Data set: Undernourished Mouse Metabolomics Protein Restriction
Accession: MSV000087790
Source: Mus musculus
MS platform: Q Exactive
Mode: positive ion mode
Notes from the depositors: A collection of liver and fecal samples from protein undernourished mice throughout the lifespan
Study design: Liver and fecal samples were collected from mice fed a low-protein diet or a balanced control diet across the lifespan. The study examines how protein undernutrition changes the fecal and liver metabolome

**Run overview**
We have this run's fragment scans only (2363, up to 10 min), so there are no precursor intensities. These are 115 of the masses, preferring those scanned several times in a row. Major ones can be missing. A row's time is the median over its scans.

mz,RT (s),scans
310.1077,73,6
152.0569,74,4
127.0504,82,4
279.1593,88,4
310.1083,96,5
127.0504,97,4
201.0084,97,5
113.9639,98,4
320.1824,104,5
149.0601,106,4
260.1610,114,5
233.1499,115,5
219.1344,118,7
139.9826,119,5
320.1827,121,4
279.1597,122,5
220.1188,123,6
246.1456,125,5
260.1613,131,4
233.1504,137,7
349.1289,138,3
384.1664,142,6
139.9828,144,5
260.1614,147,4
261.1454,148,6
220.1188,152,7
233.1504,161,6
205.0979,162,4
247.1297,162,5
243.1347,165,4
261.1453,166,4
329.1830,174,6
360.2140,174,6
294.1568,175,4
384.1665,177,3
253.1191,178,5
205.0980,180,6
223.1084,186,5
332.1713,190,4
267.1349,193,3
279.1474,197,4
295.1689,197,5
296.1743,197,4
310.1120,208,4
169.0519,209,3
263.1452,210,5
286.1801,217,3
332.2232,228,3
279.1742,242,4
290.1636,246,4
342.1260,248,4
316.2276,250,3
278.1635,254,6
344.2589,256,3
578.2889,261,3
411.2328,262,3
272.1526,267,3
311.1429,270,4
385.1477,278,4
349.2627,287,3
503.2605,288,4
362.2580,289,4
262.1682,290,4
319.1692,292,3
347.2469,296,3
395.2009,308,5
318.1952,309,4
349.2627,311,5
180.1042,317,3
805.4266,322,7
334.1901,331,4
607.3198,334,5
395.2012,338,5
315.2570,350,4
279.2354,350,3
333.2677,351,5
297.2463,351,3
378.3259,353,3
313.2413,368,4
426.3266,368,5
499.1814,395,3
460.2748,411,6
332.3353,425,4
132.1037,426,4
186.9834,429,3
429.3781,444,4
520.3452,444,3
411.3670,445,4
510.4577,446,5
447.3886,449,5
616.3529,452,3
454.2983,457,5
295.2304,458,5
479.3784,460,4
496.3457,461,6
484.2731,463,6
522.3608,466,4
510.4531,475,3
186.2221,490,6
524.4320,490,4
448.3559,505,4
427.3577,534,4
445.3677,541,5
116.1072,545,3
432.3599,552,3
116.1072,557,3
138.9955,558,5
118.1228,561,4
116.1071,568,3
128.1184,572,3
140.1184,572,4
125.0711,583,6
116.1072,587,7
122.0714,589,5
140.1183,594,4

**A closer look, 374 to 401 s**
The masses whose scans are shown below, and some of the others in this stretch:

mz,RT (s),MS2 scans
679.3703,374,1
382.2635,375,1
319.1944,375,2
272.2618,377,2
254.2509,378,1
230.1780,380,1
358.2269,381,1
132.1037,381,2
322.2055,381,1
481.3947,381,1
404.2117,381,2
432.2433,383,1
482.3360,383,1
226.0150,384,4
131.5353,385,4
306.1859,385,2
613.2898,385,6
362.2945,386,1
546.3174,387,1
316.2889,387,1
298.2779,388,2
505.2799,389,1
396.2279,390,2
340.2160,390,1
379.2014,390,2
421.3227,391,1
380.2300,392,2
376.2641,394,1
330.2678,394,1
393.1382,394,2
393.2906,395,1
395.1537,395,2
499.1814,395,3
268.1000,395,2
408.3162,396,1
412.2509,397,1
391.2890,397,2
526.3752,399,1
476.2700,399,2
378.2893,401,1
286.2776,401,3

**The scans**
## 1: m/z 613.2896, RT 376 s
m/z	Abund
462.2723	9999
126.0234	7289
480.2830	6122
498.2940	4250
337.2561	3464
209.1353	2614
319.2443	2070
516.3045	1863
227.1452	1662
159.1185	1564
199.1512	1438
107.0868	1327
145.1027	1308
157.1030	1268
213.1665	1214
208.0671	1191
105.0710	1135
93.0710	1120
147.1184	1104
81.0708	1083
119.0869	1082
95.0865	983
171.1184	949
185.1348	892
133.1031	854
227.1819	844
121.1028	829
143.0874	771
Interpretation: [M+NH4]+ of C26H45NO10S2; a weak lead is 3-Sulfocholyltaurine, CC(CCC(=O)NCCS(=O)(=O)O)C1CCC2C3C(O)CC4CC(OS(=O)(=O)O)CCC4(C)C3CC(O)C12C or something close to it. Likely class: Steroids and steroid derivatives.
Peaks: m/z 498.2940 C23H48NO6S2+ (C3HNO4 lost); m/z 227.1819 C14H27S+; m/z 213.1665 C13H25S+; m/z 209.1353 C13H21S+; m/z 199.1512 C12H23S+; m/z 185.1348 C11H21S+; m/z 171.1184 C13H15+; m/z 147.1184 C11H15+; m/z 145.1027 C11H13+; m/z 126.0234 C2H8NO3S+; m/z 119.0869 C9H11+; m/z 107.0868 C8H11+; m/z 105.0710 C8H9+; m/z 95.0865 C7H11+; m/z 93.0710 C7H9+; m/z 81.0708 C6H9+
Structure candidates for C26H45NO10S2 [M+NH4]+, most likely first: 26% 3-Sulfocholyltaurine, CC(CCC(=O)NCCS(=O)(=O)O)C1CCC2C3C(O)CC4CC(OS(=O)(=O)O)CCC4(C)C3CC(O)C12C; 16% CC(CCC(=O)NCCS(=O)(=O)O)C1CCC2C3C(OS(=O)(=O)O)CC4CC(O)CCC4(C)C3CC(O)C12C; 58% something else

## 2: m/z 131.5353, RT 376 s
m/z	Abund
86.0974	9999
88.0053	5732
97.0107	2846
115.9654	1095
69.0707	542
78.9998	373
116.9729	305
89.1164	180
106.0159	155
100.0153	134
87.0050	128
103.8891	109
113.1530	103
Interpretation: No confident formula. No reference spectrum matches.

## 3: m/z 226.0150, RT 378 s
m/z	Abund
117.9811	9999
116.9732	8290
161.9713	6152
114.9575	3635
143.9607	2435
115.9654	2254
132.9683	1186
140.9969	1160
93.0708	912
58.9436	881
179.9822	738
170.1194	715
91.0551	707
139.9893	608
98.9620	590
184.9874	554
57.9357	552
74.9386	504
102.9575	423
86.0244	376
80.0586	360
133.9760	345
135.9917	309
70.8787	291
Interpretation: Likely inorganic or metal-containing ion.

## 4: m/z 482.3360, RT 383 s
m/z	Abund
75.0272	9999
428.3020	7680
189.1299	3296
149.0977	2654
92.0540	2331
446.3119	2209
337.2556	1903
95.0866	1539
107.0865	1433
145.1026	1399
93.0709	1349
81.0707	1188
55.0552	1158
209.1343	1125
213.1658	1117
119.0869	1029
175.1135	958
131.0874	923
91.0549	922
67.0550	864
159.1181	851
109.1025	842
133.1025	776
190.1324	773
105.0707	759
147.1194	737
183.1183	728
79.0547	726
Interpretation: Losses from the precursor: 2 H2O to 446.3119, 3 H2O to 428.3020. Low-mass fragments fit 159.1181 C12H15+, 133.1025 C10H13+, 109.1025 C8H13+, 107.0865 C8H11+, 105.0707 C8H9+, 95.0866 C7H11+, 93.0709 C7H9+, 91.0549 C7H7+, 81.0707 C6H9+, 79.0547 C6H7+, 67.0550 C5H7+, 55.0552 C4H7+. No confident formula. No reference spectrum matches.

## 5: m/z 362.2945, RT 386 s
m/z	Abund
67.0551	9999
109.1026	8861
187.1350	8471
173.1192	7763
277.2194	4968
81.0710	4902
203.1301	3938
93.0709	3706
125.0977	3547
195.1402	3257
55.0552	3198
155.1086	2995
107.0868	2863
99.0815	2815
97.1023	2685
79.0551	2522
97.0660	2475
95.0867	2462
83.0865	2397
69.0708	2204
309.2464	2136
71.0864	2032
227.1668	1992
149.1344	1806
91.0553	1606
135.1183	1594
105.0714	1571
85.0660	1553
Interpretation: Low-mass fragments fit 135.1183 C10H15+, 109.1026 C8H13+, 107.0868 C8H11+, 99.0815 C6H11O+, 97.1023 C7H13+, 97.0660 C6H9O+, 95.0867 C7H11+, 93.0709 C7H9+, 91.0553 C7H7+, 85.0660 C5H9O+, 83.0865 C6H11+, 81.0710 C6H9+, 79.0551 C6H7+, 71.0864 C5H11+, 69.0708 C5H9+, 67.0551 C5H7+, 55.0552 C4H7+. Often a marker: 91.0553 (benzyl or tropylium); isomers are possible. No confident formula. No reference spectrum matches.

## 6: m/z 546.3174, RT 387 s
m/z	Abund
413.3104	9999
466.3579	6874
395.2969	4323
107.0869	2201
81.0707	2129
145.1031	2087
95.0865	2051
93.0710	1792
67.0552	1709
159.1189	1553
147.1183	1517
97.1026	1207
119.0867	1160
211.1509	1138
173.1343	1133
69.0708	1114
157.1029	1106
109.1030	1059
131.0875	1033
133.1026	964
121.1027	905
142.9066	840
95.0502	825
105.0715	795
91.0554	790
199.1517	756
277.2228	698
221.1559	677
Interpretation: Losses from the precursor: SO3 to 466.3579. Low-mass fragments fit 121.1027 C9H13+, 119.0867 C9H11+, 107.0869 C8H11+, 97.1026 C7H13+, 95.0865 C7H11+, 95.0502 C6H7O+, 93.0710 C7H9+, 91.0554 C7H7+, 81.0707 C6H9+, 69.0708 C5H9+, 67.0552 C5H7+. No confident formula. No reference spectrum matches.

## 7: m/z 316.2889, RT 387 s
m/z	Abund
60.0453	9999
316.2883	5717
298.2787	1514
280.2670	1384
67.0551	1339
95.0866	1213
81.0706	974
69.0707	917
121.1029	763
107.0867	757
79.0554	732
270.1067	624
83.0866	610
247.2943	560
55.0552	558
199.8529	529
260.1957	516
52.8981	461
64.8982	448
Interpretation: Losses from the precursor: H2O to 298.2787, 2 H2O to 280.2670. Low-mass fragments fit 107.0867 C8H11+, 95.0866 C7H11+, 83.0866 C6H11+, 81.0706 C6H9+, 79.0554 C6H7+, 69.0707 C5H9+, 67.0551 C5H7+, 60.0453 C2H6NO+, 55.0552 C4H7+. No confident formula. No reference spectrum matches.

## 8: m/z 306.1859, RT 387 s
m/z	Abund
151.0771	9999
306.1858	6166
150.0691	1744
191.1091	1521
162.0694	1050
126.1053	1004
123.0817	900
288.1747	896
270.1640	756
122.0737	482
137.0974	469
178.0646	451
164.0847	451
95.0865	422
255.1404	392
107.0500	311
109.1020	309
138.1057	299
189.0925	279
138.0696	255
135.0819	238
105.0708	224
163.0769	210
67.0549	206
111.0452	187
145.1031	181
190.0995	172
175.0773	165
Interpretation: Tentative formulas, best first: C13H28N3O3S+, score 0.68. The first would be C13H27N3O3S as [M+H]+. Assuming C13H28N3O3S+: fragments: 288.1747 C13H26N3O2S+, 270.1640 C13H24N3OS+, 178.0646 C5H12N3O2S+, 164.0847 C5H14N3OS+, 162.0694 C5H12N3OS+, 150.0691 C4H12N3OS+, 137.0974 C9H13O+, 123.0817 C8H11O+, 122.0737 C3H12N3S+, 95.0865 C7H11+. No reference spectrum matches.

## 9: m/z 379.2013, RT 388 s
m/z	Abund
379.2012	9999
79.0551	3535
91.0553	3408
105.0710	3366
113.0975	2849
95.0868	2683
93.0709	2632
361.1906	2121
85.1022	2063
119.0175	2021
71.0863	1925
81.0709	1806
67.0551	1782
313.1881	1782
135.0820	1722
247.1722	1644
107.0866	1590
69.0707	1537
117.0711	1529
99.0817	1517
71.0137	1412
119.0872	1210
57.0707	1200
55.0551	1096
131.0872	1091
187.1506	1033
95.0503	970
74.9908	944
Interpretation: Losses from the precursor: H2O to 361.1906. Low-mass fragments fit 117.0711 C9H9+, 113.0975 C7H13O+, 107.0866 C8H11+, 105.0710 C8H9+, 99.0817 C6H11O+, 95.0868 C7H11+, 95.0503 C6H7O+, 93.0709 C7H9+, 91.0553 C7H7+, 85.1022 C6H13+, 81.0709 C6H9+, 79.0551 C6H7+, 71.0863 C5H11+, 71.0137 C3H3O2+, 69.0707 C5H9+, 67.0551 C5H7+, 57.0707 C4H9+, 55.0551 C4H7+. Often a marker: 91.0553 (benzyl or tropylium); isomers are possible. Tentative formulas, best first: C15H31N4O5S+, score 0.24. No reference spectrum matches.

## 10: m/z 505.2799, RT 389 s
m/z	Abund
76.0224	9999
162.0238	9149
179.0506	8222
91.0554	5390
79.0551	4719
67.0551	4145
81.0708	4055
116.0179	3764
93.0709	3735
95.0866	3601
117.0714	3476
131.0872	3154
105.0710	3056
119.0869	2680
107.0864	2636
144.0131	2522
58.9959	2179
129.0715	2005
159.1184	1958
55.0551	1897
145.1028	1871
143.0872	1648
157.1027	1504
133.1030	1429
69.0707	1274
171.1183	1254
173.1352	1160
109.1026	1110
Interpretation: Low-mass fragments fit 119.0869 C9H11+, 109.1026 C8H13+, 107.0864 C8H11+, 105.0710 C8H9+, 95.0866 C7H11+, 93.0709 C7H9+, 91.0554 C7H7+, 81.0708 C6H9+, 79.0551 C6H7+, 69.0707 C5H9+, 67.0551 C5H7+, 55.0551 C4H7+. Often a marker: 91.0554 (benzyl or tropylium); isomers are possible. No confident formula. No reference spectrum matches.

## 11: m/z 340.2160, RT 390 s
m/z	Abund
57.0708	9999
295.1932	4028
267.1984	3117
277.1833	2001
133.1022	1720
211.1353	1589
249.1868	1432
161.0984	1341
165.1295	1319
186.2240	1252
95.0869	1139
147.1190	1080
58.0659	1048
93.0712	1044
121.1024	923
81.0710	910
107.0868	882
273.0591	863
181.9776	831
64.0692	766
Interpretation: Losses from the precursor: CH3NO to 295.1932. Low-mass fragments fit 133.1022 C10H13+, 121.1024 C9H13+, 107.0868 C8H11+, 95.0869 C7H11+, 93.0712 C7H9+, 81.0710 C6H9+, 58.0659 C3H8N+, 57.0708 C4H9+. No confident formula. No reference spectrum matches.

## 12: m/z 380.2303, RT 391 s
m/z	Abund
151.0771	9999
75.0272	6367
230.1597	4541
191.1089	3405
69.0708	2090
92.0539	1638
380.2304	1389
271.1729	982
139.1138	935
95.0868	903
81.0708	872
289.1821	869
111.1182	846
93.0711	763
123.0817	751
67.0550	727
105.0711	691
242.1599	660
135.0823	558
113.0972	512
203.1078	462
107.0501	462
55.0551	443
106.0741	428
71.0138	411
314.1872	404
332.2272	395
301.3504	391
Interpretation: Low-mass fragments fit 123.0817 C8H11O+, 113.0972 C7H13O+, 111.1182 C8H15+, 105.0711 C8H9+, 95.0868 C7H11+, 93.0711 C7H9+, 81.0708 C6H9+, 69.0708 C5H9+, 67.0550 C5H7+. No confident formula. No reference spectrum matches.

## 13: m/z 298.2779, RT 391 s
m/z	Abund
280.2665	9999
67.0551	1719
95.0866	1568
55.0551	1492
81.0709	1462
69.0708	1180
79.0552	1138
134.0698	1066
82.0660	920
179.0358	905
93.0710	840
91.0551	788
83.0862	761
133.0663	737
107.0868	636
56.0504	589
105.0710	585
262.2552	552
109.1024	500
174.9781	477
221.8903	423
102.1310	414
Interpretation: Losses from the precursor: H2O to 280.2665. Low-mass fragments fit 109.1024 C8H13+, 95.0866 C7H11+, 93.0710 C7H9+, 91.0551 C7H7+, 83.0862 C6H11+, 82.0660 C5H8N+, 81.0709 C6H9+, 79.0552 C6H7+, 69.0708 C5H9+, 67.0551 C5H7+, 56.0504 C3H6N+, 55.0551 C4H7+. No confident formula. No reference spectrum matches.

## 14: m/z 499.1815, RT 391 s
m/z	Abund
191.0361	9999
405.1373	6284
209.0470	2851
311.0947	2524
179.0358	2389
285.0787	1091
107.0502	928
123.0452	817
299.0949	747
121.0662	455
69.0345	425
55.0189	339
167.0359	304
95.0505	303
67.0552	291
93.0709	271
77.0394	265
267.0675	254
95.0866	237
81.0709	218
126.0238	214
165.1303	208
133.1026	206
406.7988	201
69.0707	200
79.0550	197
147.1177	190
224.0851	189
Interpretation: Low-mass fragments fit 123.0452 C7H7O2+, 107.0502 C7H7O+. No confident formula. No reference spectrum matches.

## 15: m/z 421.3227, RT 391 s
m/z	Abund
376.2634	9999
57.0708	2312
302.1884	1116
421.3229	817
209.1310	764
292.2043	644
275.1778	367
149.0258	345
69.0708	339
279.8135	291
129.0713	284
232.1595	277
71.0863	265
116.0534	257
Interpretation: Losses from the precursor: C2H7N to 376.2634. Tentative formulas, best first: C28H41N2O+, score 0.71. The first would be C28H40N2O as [M+H]+. Assuming C28H41N2O+: assigned product ions: 376.2634 C26H34NO+, 292.2043 C21H26N+, 209.1310 C16H17+, 57.0708 C4H9+. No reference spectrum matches.

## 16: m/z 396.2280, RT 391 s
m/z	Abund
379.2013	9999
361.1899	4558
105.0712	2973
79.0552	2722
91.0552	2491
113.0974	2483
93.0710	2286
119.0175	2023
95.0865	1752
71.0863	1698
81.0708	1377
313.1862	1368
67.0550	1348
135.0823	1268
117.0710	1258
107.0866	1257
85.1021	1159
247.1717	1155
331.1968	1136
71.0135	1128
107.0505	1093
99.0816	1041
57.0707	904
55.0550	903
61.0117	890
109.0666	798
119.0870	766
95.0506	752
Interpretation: Losses from the precursor: NH3 to 379.2013, H2O + NH3 to 361.1899. Low-mass fragments fit 117.0710 C9H9+, 113.0974 C7H13O+, 107.0866 C8H11+, 105.0712 C8H9+, 99.0816 C6H11O+, 95.0865 C7H11+, 95.0506 C6H7O+, 93.0710 C7H9+, 91.0552 C7H7+, 85.1021 C6H13+, 81.0708 C6H9+, 79.0552 C6H7+, 71.0863 C5H11+, 71.0135 C3H3O2+, 67.0550 C5H7+, 57.0707 C4H9+, 55.0550 C4H7+. Often a marker: 91.0552 (benzyl or tropylium); isomers are possible. Tentative formulas, best first: C18H35N3NaO3S+, score 0.22. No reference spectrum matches.

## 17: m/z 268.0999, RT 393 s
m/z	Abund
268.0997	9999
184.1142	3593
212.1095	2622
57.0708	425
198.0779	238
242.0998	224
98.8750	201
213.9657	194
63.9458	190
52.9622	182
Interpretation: Composition C16H14NO3+; not identified further. A better scan would help confirm this.

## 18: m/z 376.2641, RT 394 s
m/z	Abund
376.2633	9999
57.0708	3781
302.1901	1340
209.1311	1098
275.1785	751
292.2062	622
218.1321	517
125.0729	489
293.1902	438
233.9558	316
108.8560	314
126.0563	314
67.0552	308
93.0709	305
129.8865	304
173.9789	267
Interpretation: Low-mass fragments fit 126.0563 C6H8NO2+, 93.0709 C7H9+, 67.0552 C5H7+, 57.0708 C4H9+. No confident formula. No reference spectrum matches.

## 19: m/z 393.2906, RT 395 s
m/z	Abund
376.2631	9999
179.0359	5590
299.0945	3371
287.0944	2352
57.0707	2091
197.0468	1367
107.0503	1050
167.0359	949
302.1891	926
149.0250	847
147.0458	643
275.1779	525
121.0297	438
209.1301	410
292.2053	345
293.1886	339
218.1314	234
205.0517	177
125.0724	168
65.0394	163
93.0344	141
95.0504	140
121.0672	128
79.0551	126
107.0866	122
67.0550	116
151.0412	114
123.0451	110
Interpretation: [M+NH4]+ of C21H33N3O3, probably CC(C)(C)C(=O)Nc1cc(NC(=O)C(C)(C)C)cc(NC(=O)C(C)(C)C)c1.
Peaks: m/z 376.2631 C21H34N3O3+ (NH3 lost); m/z 275.1779 C16H23N2O2+ (*c1cc(NC(=O)C(C)(C)C)cc(NC(=O)C(C)(C)C)c1); m/z 209.1301 C11H17N2O2+ (C10H20N2O lost); m/z 121.0297 C7H5O2+; m/z 107.0503 C7H7O+; m/z 57.0707 C4H9+ (*C(C)(C)C)
Structure candidates for C21H33N3O3 [M+NH4]+, most likely first: 75% CC(C)(C)C(=O)Nc1cc(NC(=O)C(C)(C)C)cc(NC(=O)C(C)(C)C)c1; 25% something else

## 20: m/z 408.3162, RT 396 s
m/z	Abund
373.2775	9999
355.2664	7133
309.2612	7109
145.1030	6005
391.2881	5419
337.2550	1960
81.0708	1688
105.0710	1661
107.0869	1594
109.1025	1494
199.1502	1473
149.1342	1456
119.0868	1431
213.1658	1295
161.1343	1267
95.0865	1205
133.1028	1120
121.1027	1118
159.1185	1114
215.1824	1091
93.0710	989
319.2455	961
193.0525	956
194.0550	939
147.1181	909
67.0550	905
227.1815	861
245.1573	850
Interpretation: Losses from the precursor: NH3 to 391.2881, H2O + NH3 to 373.2775. Low-mass fragments fit 147.1181 C11H15+, 121.1027 C9H13+, 119.0868 C9H11+, 109.1025 C8H13+, 107.0869 C8H11+, 105.0710 C8H9+, 95.0865 C7H11+, 93.0710 C7H9+, 81.0708 C6H9+, 67.0550 C5H7+. Tentative formulas, best first: C21H46NO4S+, score 0.14. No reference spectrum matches.

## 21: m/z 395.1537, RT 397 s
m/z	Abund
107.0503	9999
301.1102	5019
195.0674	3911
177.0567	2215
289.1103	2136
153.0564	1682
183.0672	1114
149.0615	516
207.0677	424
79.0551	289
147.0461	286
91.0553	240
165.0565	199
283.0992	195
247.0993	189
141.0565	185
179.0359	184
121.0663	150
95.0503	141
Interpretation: Low-mass fragments fit 107.0503 C7H7O+. Tentative formulas, best first: C23H24ClN2O2+, score 0.31; C22H24N2O3P+, score 0.12. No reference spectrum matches.

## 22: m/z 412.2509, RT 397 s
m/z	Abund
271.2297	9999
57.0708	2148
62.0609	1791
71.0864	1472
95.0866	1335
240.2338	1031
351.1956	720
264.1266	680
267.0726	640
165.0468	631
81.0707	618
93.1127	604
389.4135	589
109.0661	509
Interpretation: Composition C18H39NO7P+; not identified further.

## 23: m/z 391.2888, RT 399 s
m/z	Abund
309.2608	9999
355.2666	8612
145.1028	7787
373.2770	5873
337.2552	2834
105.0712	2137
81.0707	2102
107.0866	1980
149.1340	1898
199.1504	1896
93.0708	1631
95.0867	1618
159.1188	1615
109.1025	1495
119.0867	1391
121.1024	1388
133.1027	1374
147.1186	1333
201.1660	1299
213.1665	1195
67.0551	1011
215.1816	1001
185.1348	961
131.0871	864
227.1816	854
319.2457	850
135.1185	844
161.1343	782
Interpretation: Composition C24H39O4+; not identified further. A better scan would help confirm this.
Peaks: m/z 373.2770 C24H37O3+ (H2O lost); m/z 355.2666 C24H35O2+ (2 H2O lost); m/z 337.2552 C24H33O+ (3 H2O lost); m/z 227.1816 C17H23+ (C7H16O4 lost); m/z 149.1340 C11H17+; m/z 133.1027 C10H13+; m/z 131.0871 C10H11+; m/z 121.1024 C9H13+; m/z 119.0867 C9H11+; m/z 109.1025 C8H13+; m/z 107.0866 C8H11+; m/z 105.0712 C8H9+; m/z 95.0867 C7H11+; m/z 93.0708 C7H9+; m/z 81.0707 C6H9+; m/z 67.0551 C5H7+

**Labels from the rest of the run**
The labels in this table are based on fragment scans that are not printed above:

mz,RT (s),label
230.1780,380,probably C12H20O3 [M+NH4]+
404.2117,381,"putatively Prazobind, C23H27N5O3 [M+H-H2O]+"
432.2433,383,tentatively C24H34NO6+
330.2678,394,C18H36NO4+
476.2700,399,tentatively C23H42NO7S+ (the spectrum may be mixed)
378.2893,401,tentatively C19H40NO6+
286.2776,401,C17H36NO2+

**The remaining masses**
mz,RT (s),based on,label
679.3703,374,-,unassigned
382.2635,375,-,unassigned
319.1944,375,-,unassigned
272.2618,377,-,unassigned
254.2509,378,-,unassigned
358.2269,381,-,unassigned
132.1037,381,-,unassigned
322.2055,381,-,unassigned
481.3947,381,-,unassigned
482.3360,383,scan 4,unassigned
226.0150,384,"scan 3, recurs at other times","probably an inorganic or metal-containing ion (perhaps background, or a peak's tail)"
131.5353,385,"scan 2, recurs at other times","unassigned (perhaps background, or a peak's tail)"
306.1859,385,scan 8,unassigned
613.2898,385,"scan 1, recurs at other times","tentatively 3-Sulfocholyltaurine or an isomer, C26H45NO10S2 [M+NH4]+ (perhaps background, or a peak's tail)"
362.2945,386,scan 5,unassigned
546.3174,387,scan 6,unassigned
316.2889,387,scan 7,unassigned
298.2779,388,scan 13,unassigned
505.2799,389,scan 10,unassigned
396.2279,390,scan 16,unassigned
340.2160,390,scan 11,unassigned
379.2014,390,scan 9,unassigned
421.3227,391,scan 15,unassigned
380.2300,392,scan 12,unassigned
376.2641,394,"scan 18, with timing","probably [M+H]+ of the molecule that gives 393.2906 (C21H33N3O3), usually a lab contaminant"
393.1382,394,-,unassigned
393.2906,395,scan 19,"likely CC(C)(C)C(=O)Nc1cc(NC(=O)C(C)(C)C)cc(NC(=O)C(C)(C)C)c1, C21H33N3O3 [M+NH4]+, usually a lab contaminant"
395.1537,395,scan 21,unassigned
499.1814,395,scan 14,unassigned
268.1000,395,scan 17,probably C16H14NO3+
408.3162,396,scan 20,unassigned
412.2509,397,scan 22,probably C18H39NO7P+
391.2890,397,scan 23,probably C24H39O4+
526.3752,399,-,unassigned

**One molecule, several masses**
- At 395 s, 2 masses probably come from one molecule, likely CC(C)(C)C(=O)Nc1cc(NC(=O)C(C)(C)C)cc(NC(=O)C(C)(C)C)c1 (C21H33N3O3), usually a lab contaminant: 393.2906 [M+NH4]+ and 376.2641 [M+H]+.